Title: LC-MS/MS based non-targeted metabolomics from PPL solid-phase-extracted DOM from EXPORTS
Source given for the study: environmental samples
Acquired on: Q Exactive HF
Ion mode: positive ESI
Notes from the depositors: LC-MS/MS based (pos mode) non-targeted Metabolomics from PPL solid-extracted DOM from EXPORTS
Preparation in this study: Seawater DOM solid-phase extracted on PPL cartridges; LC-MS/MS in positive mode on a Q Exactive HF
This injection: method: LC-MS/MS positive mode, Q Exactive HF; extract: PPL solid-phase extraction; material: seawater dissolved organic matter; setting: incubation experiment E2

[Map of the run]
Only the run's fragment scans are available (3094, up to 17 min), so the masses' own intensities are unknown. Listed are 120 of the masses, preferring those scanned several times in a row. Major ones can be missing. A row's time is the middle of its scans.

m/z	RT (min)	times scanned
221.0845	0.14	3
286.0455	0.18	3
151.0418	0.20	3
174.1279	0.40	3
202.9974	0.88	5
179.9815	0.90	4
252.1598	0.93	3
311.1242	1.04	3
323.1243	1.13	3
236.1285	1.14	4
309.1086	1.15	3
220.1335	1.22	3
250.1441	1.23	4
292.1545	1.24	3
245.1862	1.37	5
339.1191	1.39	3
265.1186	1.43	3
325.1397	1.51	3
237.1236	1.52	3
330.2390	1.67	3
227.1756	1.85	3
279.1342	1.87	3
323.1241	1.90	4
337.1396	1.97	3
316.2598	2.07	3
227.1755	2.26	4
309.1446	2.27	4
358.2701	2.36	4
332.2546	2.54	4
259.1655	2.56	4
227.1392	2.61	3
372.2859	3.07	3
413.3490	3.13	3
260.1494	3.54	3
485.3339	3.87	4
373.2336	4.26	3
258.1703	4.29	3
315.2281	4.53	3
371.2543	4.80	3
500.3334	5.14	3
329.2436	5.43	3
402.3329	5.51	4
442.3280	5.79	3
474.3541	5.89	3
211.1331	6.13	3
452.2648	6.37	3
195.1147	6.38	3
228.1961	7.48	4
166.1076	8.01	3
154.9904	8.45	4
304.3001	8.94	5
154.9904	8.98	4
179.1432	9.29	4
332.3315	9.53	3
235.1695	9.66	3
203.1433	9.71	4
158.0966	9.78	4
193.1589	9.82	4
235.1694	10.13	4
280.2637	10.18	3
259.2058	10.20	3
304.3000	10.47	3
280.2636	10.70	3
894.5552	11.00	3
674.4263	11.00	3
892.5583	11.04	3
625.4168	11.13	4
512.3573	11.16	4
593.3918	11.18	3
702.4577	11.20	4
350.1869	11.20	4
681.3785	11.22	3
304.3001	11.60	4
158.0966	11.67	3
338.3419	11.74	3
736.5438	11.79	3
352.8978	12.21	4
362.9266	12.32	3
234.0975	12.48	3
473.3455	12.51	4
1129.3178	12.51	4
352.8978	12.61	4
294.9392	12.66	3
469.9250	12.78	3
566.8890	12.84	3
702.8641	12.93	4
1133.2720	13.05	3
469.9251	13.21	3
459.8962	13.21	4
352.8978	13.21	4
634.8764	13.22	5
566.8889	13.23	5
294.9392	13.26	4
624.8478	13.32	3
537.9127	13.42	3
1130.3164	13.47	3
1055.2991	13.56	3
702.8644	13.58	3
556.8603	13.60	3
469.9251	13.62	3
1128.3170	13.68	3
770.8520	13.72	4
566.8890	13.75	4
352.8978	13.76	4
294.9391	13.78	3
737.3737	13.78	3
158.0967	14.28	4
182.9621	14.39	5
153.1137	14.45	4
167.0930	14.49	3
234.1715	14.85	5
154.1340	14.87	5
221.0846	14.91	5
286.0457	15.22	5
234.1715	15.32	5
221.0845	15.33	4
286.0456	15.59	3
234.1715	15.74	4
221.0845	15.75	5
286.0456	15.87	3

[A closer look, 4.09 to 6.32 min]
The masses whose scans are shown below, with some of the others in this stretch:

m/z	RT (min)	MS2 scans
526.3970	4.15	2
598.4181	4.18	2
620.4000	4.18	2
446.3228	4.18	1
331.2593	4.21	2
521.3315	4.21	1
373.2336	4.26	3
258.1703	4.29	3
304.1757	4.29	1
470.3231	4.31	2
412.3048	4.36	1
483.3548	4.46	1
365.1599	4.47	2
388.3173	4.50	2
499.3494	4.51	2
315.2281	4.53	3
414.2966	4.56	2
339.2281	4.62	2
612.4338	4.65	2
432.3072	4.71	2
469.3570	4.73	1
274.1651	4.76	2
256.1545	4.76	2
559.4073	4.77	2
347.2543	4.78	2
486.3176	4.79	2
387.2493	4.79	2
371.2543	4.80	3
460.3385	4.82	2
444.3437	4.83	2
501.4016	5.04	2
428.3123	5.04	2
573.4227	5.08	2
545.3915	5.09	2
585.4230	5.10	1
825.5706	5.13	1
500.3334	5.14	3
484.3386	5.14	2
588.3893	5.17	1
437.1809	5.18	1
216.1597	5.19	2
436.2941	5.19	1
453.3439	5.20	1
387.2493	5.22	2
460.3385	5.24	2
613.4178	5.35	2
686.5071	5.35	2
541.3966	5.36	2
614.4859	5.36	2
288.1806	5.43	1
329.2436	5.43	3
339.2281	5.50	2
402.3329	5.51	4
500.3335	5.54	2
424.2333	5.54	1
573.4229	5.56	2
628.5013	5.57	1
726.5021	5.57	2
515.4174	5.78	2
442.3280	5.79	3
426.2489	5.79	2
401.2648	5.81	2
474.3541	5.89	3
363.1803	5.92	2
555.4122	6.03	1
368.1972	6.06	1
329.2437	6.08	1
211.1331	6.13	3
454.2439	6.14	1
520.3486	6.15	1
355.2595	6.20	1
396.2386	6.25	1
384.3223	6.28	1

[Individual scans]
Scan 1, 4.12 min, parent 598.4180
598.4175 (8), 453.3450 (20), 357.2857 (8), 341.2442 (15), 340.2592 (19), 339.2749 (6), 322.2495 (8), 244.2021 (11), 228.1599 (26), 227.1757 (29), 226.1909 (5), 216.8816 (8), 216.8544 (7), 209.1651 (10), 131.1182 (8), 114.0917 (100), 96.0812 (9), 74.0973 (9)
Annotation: Likely formula C30H55N5O7 ([M+H]+, ion C30H56N5O7+).
Chance of each structure for C30H55N5O7 [M+H]+: NC(=O)CCCCCNC(=O)CCCCCNC(=O)CCCCCNC(=O)CCCCCNC(=O)CCCCC(=O)O (in silico) (0.10); not listed (0.90)
Assigned peaks: 598.4175 C30H56N5O7+ (precursor); 453.3450 C24H45N4O4+ loss of C6H11NO3; 341.2442 C18H33N2O4+; 322.2495 C18H32N3O2+; 244.2021 C12H26N3O2+; 228.1599 C12H22NO3+; 227.1757 C12H23N2O2+; 209.1651 C12H21N2O+; 131.1182 C6H15N2O+; 114.0917 C6H12NO+; 96.0812 C6H10N+; 74.0973 C4H12N+

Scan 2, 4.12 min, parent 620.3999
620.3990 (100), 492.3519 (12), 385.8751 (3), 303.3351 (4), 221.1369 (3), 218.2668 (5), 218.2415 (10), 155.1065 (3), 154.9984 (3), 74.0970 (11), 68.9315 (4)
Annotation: Elutes with scan 1, and the two masses fit one molecule, C30H55N5O7, as [M+H]+ there and [M+Na]+ here. So this ion is probably C30H55N5NaO7+.

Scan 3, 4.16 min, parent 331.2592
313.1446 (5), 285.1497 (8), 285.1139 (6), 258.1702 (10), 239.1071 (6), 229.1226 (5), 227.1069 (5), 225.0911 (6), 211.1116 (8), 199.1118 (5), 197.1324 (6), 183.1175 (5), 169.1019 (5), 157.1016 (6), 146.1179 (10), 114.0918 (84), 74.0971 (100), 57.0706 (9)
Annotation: Best ion formula, uncertain: C17H35N2O4+.
Assigned peaks: 258.1702 C13H24NO4+ loss of C4H11N; 169.1019 C13H13+; 157.1016 C12H13+; 146.1179 C7H16NO2+ loss of C10H19NO2; 114.0918 C6H12NO+; 74.0971 C4H12N+; 57.0706 C4H9+

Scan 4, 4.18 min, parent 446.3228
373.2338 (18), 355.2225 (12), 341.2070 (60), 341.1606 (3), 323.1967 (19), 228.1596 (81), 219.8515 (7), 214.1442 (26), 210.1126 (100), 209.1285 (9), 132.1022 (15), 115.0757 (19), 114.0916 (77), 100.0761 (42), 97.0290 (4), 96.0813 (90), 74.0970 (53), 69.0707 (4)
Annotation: Fragments with one fitting formula: 132.1022 C6H14NO2+, 115.0757 C6H11O2+, 114.0916 C6H12NO+, 100.0761 C5H10NO+, 96.0813 C6H10N+, 74.0970 C4H12N+. Tentative formulas, best first: C22H44N3O6+ 0.18. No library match.

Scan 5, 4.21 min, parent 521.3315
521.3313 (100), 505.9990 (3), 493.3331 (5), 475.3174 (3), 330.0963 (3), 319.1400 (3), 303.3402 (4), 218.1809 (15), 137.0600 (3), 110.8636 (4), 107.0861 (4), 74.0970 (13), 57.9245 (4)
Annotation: Best ion formula, uncertain: C25H46N4NaO6+. Another ion of the same compound would help confirm this.

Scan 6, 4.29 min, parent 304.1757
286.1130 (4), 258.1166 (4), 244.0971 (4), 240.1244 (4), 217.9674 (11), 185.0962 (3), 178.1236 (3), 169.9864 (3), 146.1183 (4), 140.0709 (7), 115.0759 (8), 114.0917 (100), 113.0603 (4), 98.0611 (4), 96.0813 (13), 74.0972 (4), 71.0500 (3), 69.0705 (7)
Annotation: Likely formula C14H25NO6 ([M+H]+, ion C14H26NO6+).
Assigned peaks: 146.1183 C7H16NO2+ loss of C7H10O4; 140.0709 C7H10NO2+ loss of C7H16O4; 115.0759 C6H11O2+ loss of C8H15NO4; 114.0917 C6H12NO+ loss of C8H14O5; 113.0603 C6H9O2+ loss of C8H17NO4; 98.0611 C5H8NO+; 96.0813 C6H10N+; 74.0972 C4H12N+; 69.0705 C5H9+

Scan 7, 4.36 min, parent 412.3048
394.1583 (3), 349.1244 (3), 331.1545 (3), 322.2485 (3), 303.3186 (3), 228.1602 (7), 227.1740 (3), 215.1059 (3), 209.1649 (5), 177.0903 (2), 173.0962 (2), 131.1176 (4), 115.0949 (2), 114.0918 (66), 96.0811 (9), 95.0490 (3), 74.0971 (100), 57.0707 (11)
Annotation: Fragments with one fitting formula: 114.0918 C6H12NO+, 96.0811 C6H10N+, 74.0971 C4H12N+. Tentative formulas, best first: C23H42NO5+ 0.25. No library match.

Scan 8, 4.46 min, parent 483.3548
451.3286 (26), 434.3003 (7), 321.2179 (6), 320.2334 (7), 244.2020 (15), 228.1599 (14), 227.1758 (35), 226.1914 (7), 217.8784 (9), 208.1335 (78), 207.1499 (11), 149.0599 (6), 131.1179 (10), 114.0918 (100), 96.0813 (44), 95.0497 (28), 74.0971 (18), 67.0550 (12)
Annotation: Likely formula C25H46N4O5 ([M+H]+, ion C25H47N4O5+).
Assigned peaks: 451.3286 C24H43N4O4+ loss of CH4O; 321.2179 C18H29N2O3+ loss of C7H18N2O2; 244.2020 C12H26N3O2+; 228.1599 C12H22NO3+; 227.1758 C12H23N2O2+; 226.1914 C12H24N3O+; 208.1335 C12H18NO2+; 207.1499 C12H19N2O+; 149.0599 C9H9O2+; 131.1179 C6H15N2O+; 114.0918 C6H12NO+; 96.0813 C6H10N+; 95.0497 C6H7O+; 74.0971 C4H12N+; 67.0550 C5H7+

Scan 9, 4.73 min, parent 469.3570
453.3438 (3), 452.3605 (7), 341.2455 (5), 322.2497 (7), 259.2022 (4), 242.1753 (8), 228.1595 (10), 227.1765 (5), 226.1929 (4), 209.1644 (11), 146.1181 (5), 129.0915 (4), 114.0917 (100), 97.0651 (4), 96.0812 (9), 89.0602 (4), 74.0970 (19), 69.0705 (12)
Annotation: Fragments with one fitting formula: 146.1181 C7H16NO2+, 114.0917 C6H12NO+, 96.0812 C6H10N+, 74.0970 C4H12N+, 69.0705 C5H9+. Formula: undetermined. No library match.

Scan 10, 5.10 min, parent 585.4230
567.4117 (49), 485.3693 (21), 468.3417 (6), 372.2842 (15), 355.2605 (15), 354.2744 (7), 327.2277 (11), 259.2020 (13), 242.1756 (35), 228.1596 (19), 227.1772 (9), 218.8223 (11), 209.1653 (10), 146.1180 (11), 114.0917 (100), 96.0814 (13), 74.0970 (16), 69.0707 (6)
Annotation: [M+H]+ of C30H56N4O7; a weak lead is COC(=O)CCCCCNC(=O)CCCCCNC(=O)CCCCCNC(=O)CCCCCNC(=O)OC(C)(C)C or something close to it.
Chance of each structure for C30H56N4O7 [M+H]+: COC(=O)CCCCCNC(=O)CCCCCNC(=O)CCCCCNC(=O)CCCCCNC(=O)OC(C)(C)C (0.27); not listed (0.73)
Assigned peaks: 355.2605 C19H35N2O4+; 259.2020 C13H27N2O3+; 242.1756 C13H24NO3+; 228.1596 C12H22NO3+; 209.1653 C12H21N2O+; 146.1180 C7H16NO2+; 114.0917 C6H12NO+; 96.0814 C6H10N+; 74.0970 C4H12N+; 69.0707 C5H9+

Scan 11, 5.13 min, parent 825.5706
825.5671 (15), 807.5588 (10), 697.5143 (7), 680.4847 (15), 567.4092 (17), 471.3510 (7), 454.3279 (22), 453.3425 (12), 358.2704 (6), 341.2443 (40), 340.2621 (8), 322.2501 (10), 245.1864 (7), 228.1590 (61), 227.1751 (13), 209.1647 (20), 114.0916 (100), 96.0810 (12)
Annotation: Fragments with one fitting formula: 114.0916 C6H12NO+, 96.0810 C6H10N+. Formula: undetermined. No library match.

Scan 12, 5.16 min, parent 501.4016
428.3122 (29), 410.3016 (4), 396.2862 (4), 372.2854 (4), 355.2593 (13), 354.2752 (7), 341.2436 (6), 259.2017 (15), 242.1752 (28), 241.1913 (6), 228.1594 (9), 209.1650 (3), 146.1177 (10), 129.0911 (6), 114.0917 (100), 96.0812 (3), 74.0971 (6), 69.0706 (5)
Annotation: Fragments with one fitting formula: 146.1177 C7H16NO2+, 129.0911 C7H13O2+, 114.0917 C6H12NO+, 74.0971 C4H12N+. Tentative formulas, best first: C26H53N4O5+ 0.10. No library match.

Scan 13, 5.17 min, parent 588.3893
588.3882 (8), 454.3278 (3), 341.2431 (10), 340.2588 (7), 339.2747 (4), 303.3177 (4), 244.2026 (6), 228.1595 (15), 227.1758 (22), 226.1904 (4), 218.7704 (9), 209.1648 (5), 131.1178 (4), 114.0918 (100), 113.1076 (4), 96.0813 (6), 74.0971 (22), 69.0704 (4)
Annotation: Fragments with one fitting formula: 114.0918 C6H12NO+, 96.0813 C6H10N+, 74.0971 C4H12N+. Formula: undetermined. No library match.

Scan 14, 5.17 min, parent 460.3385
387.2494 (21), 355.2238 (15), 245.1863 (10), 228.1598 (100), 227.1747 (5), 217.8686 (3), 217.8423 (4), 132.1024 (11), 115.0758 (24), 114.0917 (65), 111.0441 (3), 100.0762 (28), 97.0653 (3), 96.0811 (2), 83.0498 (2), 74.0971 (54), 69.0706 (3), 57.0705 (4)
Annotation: Best ion formula, uncertain: C23H46N3O6+.
Assigned peaks: 387.2494 C19H35N2O6+ loss of C4H11N; 245.1863 C12H25N2O3+; 228.1598 C12H22NO3+; 132.1024 C6H14NO2+; 115.0758 C6H11O2+; 114.0917 C6H12NO+; 100.0762 C5H10NO+; 74.0971 C4H12N+; 57.0705 C4H9+

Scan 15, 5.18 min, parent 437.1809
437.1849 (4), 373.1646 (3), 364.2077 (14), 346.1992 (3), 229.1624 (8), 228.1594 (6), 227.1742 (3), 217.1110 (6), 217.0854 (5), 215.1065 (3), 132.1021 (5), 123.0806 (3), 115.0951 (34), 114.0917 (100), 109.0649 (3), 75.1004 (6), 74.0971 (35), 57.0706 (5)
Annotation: Best ion formula, uncertain: C22H29O9+. A better scan would help confirm this. Much of the strong signal is not assigned to this ion.

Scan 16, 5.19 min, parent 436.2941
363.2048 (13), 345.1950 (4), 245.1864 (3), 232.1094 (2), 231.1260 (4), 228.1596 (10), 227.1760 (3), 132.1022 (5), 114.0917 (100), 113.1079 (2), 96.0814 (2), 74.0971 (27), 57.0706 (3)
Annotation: Fragments with one fitting formula: 132.1022 C6H14NO2+, 114.0917 C6H12NO+, 74.0971 C4H12N+. Formula: undetermined. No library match.

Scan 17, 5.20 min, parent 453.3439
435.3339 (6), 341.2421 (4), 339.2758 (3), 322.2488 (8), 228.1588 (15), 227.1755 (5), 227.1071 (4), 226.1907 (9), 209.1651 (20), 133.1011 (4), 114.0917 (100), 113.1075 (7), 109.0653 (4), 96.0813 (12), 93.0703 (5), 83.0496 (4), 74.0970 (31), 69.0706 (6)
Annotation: [M+H]+ of C24H44N4O4; a weak lead is O=C1CCCCCNC(=O)CCCCCNC(=O)CCCCCNC(=O)CCCCCN1 or something close to it.
Chance of each structure for C24H44N4O4 [M+H]+: O=C1CCCCCNC(=O)CCCCCNC(=O)CCCCCNC(=O)CCCCCN1 (0.11); not listed (0.89)
Assigned peaks: 435.3339 C24H43N4O3+ loss of H2O; 227.1755 C12H23N2O2+; 209.1651 C12H21N2O+; 114.0917 C6H12NO+; 113.1075 C6H13N2+; 96.0813 C6H10N+; 93.0703 C7H9+; 83.0496 C5H7O+; 74.0970 C4H12N+; 69.0706 C5H9+

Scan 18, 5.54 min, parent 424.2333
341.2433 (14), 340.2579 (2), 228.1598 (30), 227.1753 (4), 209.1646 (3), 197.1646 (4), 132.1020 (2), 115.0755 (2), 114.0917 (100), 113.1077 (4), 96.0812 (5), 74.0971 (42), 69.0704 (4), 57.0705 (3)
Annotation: Best ion formula, uncertain: C22H34NO7+. Another ion of the same compound would help confirm this.
Assigned peaks: 228.1598 C12H22NO3+ loss of C10H12O4; 114.0917 C6H12NO+; 96.0812 C6H10N+; 74.0971 C4H12N+

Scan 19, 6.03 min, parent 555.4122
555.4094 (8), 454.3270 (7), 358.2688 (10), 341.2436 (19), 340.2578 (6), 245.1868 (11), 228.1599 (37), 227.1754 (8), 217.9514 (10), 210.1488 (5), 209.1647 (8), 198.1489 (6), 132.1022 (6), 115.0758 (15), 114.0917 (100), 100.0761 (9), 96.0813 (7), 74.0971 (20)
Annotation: Likely formula C29H54N4O6 ([M+H]+, ion C29H55N4O6+).
Chance of each structure for C29H54N4O6 [M+H]+: CCCCC(=O)NCCCCCC(=O)NCCCCCC(=O)NCCCCCC(=O)NCCCCCC(=O)O (in silico) (0.16); not listed (0.84)
Assigned peaks: 555.4094 C29H55N4O6+ (precursor); 245.1868 C12H25N2O3+; 228.1599 C12H22NO3+; 227.1754 C12H23N2O2+; 210.1488 C12H20NO2+; 209.1647 C12H21N2O+; 198.1489 C11H20NO2+; 132.1022 C6H14NO2+; 115.0758 C6H11O2+; 114.0917 C6H12NO+; 100.0761 C5H10NO+; 96.0813 C6H10N+; 74.0971 C4H12N+

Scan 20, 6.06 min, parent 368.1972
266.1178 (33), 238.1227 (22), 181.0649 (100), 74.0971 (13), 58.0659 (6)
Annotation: Best ion formula, uncertain: C21H26N3O3+.
Assigned peaks: 266.1178 C17H16NO2+ loss of C4H10N2O; 238.1227 C16H16NO+ loss of C5H10N2O2; 181.0649 C13H9O+ loss of C8H17N3O2; 74.0971 C4H12N+; 58.0659 C3H8N+

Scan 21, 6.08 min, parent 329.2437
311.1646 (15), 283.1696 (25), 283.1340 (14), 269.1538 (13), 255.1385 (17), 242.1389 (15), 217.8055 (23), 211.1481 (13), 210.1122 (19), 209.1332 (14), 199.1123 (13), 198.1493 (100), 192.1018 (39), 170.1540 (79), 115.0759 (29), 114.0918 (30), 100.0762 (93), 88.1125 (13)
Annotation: Likely formula C17H32N2O4 ([M+H]+, ion C17H33N2O4+).
Assigned peaks: 242.1389 C12H20NO4+ loss of C5H13N; 211.1481 C16H19+; 198.1493 C11H20NO2+ loss of C6H13NO2; 170.1540 C10H20NO+ loss of C7H13NO3; 115.0759 C6H11O2+; 114.0918 C6H12NO+; 100.0762 C5H10NO+; 88.1125 C5H14N+

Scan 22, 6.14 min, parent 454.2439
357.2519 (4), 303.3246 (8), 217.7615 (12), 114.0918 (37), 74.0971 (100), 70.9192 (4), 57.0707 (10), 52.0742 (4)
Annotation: Fragments with one fitting formula: 114.0918 C6H12NO+, 74.0971 C4H12N+. Tentative formulas, best first: C23H36NO8+ 0.46. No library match.

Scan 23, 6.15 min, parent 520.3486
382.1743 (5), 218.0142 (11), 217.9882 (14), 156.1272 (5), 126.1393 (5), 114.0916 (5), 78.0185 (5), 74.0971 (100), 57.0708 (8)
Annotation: Fragments with one fitting formula: 114.0916 C6H12NO+, 74.0971 C4H12N+. Formula: undetermined. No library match.

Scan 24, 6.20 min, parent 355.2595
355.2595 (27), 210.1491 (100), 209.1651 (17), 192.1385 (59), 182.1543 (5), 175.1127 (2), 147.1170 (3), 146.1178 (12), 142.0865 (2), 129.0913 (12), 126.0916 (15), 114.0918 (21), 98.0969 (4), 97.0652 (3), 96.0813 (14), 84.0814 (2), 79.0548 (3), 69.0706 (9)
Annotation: The ion is C19H35N2O4+.
Assigned peaks: 355.2595 C19H35N2O4+ (precursor); 210.1491 C12H20NO2+ loss of C7H15NO2; 209.1651 C12H21N2O+ loss of C7H14O3; 192.1385 C12H18NO+ loss of C7H17NO3; 182.1543 C11H20NO+ loss of C8H15NO3; 146.1178 C7H16NO2+; 129.0913 C7H13O2+; 126.0916 C7H12NO+; 114.0918 C6H12NO+; 96.0813 C6H10N+; 69.0706 C5H9+

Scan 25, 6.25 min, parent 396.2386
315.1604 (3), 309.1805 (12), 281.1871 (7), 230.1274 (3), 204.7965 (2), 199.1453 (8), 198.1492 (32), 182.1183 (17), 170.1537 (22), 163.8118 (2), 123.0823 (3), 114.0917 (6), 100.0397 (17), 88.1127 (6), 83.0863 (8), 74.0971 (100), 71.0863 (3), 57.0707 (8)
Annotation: The ion is C21H34NO6+. Another ion of the same compound would help confirm this.
Assigned peaks: 198.1492 C11H20NO2+ loss of C10H14O4; 182.1183 C10H16NO2+; 170.1537 C10H20NO+; 114.0917 C6H12NO+; 100.0397 C4H6NO2+; 88.1127 C5H14N+; 83.0863 C6H11+; 74.0971 C4H12N+; 57.0707 C4H9+

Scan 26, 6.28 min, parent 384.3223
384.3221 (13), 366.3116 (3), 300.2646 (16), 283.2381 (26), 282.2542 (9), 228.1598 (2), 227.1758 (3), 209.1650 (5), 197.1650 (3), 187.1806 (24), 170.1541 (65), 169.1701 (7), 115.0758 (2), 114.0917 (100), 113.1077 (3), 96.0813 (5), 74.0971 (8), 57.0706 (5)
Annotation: Likely formula C21H41N3O3 ([M+H]+, ion C21H42N3O3+). Class: Fatty Acyls.
Assigned peaks: 384.3221 C21H42N3O3+ (precursor); 283.2381 C16H31N2O2+ loss of C5H11NO; 282.2542 C16H32N3O+ loss of C5H10O2; 209.1650 C12H21N2O+ loss of C9H21NO2; 187.1806 C10H23N2O+ loss of C11H19NO2; 170.1541 C10H20NO+; 169.1701 C10H21N2+; 114.0917 C6H12NO+; 96.0813 C6H10N+; 74.0971 C4H12N+; 57.0706 C4H9+

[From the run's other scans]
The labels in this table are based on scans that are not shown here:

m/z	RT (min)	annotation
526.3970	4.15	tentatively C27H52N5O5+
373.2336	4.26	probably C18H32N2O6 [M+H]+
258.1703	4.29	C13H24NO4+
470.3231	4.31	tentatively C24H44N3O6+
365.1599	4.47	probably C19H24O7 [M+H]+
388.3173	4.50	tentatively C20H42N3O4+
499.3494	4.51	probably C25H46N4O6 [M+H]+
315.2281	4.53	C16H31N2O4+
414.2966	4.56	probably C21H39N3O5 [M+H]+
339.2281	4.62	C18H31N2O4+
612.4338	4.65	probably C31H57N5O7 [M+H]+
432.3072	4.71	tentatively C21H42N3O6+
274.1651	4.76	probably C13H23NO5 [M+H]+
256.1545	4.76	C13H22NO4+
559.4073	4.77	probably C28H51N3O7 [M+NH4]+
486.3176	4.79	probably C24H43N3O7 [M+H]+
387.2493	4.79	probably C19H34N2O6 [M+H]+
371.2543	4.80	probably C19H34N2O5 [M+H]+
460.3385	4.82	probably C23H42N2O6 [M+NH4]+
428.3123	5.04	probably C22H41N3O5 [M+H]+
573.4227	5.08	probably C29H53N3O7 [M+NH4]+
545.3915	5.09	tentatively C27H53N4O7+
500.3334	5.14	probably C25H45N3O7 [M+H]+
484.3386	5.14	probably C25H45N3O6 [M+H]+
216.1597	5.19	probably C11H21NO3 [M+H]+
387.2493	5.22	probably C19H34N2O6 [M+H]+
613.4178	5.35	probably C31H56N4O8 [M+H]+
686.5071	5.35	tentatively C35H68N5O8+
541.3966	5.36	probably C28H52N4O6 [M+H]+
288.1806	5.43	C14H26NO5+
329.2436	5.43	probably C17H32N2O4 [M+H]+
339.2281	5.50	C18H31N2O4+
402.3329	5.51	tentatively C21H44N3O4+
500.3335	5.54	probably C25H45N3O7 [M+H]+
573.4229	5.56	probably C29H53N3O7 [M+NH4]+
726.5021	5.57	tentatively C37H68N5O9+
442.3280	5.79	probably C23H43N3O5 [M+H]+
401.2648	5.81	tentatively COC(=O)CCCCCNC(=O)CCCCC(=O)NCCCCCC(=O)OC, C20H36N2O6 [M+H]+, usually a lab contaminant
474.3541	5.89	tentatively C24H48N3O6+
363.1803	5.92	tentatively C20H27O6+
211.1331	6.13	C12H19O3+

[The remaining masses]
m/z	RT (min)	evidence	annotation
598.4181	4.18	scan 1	probably C30H55N5O7 [M+H]+
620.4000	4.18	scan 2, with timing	probably [M+Na]+ of the molecule that gives 598.4181 (C30H55N5O7)
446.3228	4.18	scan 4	not assigned
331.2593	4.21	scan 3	tentatively C17H35N2O4+
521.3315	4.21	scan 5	tentatively C25H46N4NaO6+
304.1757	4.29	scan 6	probably C14H25NO6 [M+H]+
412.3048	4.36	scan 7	not assigned
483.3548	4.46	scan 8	probably C25H46N4O5 [M+H]+
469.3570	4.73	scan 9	not assigned
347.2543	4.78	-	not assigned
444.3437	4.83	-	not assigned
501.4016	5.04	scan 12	not assigned
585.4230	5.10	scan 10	tentatively COC(=O)CCCCCNC(=O)CCCCCNC(=O)CCCCCNC(=O)CCCCCNC(=O)OC(C)(C)C or an isomer, C30H56N4O7 [M+H]+, usually a lab contaminant
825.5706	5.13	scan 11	not assigned
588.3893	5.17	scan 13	not assigned
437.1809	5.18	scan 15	tentatively C22H29O9+ (the spectrum may be mixed)
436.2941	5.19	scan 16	not assigned
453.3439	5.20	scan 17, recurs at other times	tentatively O=C1CCCCCNC(=O)CCCCCNC(=O)CCCCCNC(=O)CCCCCN1 or an isomer, C24H44N4O4 [M+H]+, usually a lab contaminant (perhaps background, or a peak's tail)
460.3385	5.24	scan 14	tentatively C23H46N3O6+
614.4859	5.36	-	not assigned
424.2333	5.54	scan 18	tentatively C22H34NO7+
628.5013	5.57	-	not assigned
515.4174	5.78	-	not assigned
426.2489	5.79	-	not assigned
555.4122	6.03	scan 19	probably C29H54N4O6 [M+H]+
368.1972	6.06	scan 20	tentatively C21H26N3O3+
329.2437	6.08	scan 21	probably C17H32N2O4 [M+H]+
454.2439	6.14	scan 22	not assigned
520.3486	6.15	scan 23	not assigned
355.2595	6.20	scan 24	C19H35N2O4+
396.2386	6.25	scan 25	probably C21H34NO6+
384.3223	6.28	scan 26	probably C21H41N3O3 [M+H]+

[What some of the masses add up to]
- At 4.18 min, 2 masses probably come from one molecule, C30H55N5O7: 598.4181 [M+H]+ and 620.4000 [M+Na]+.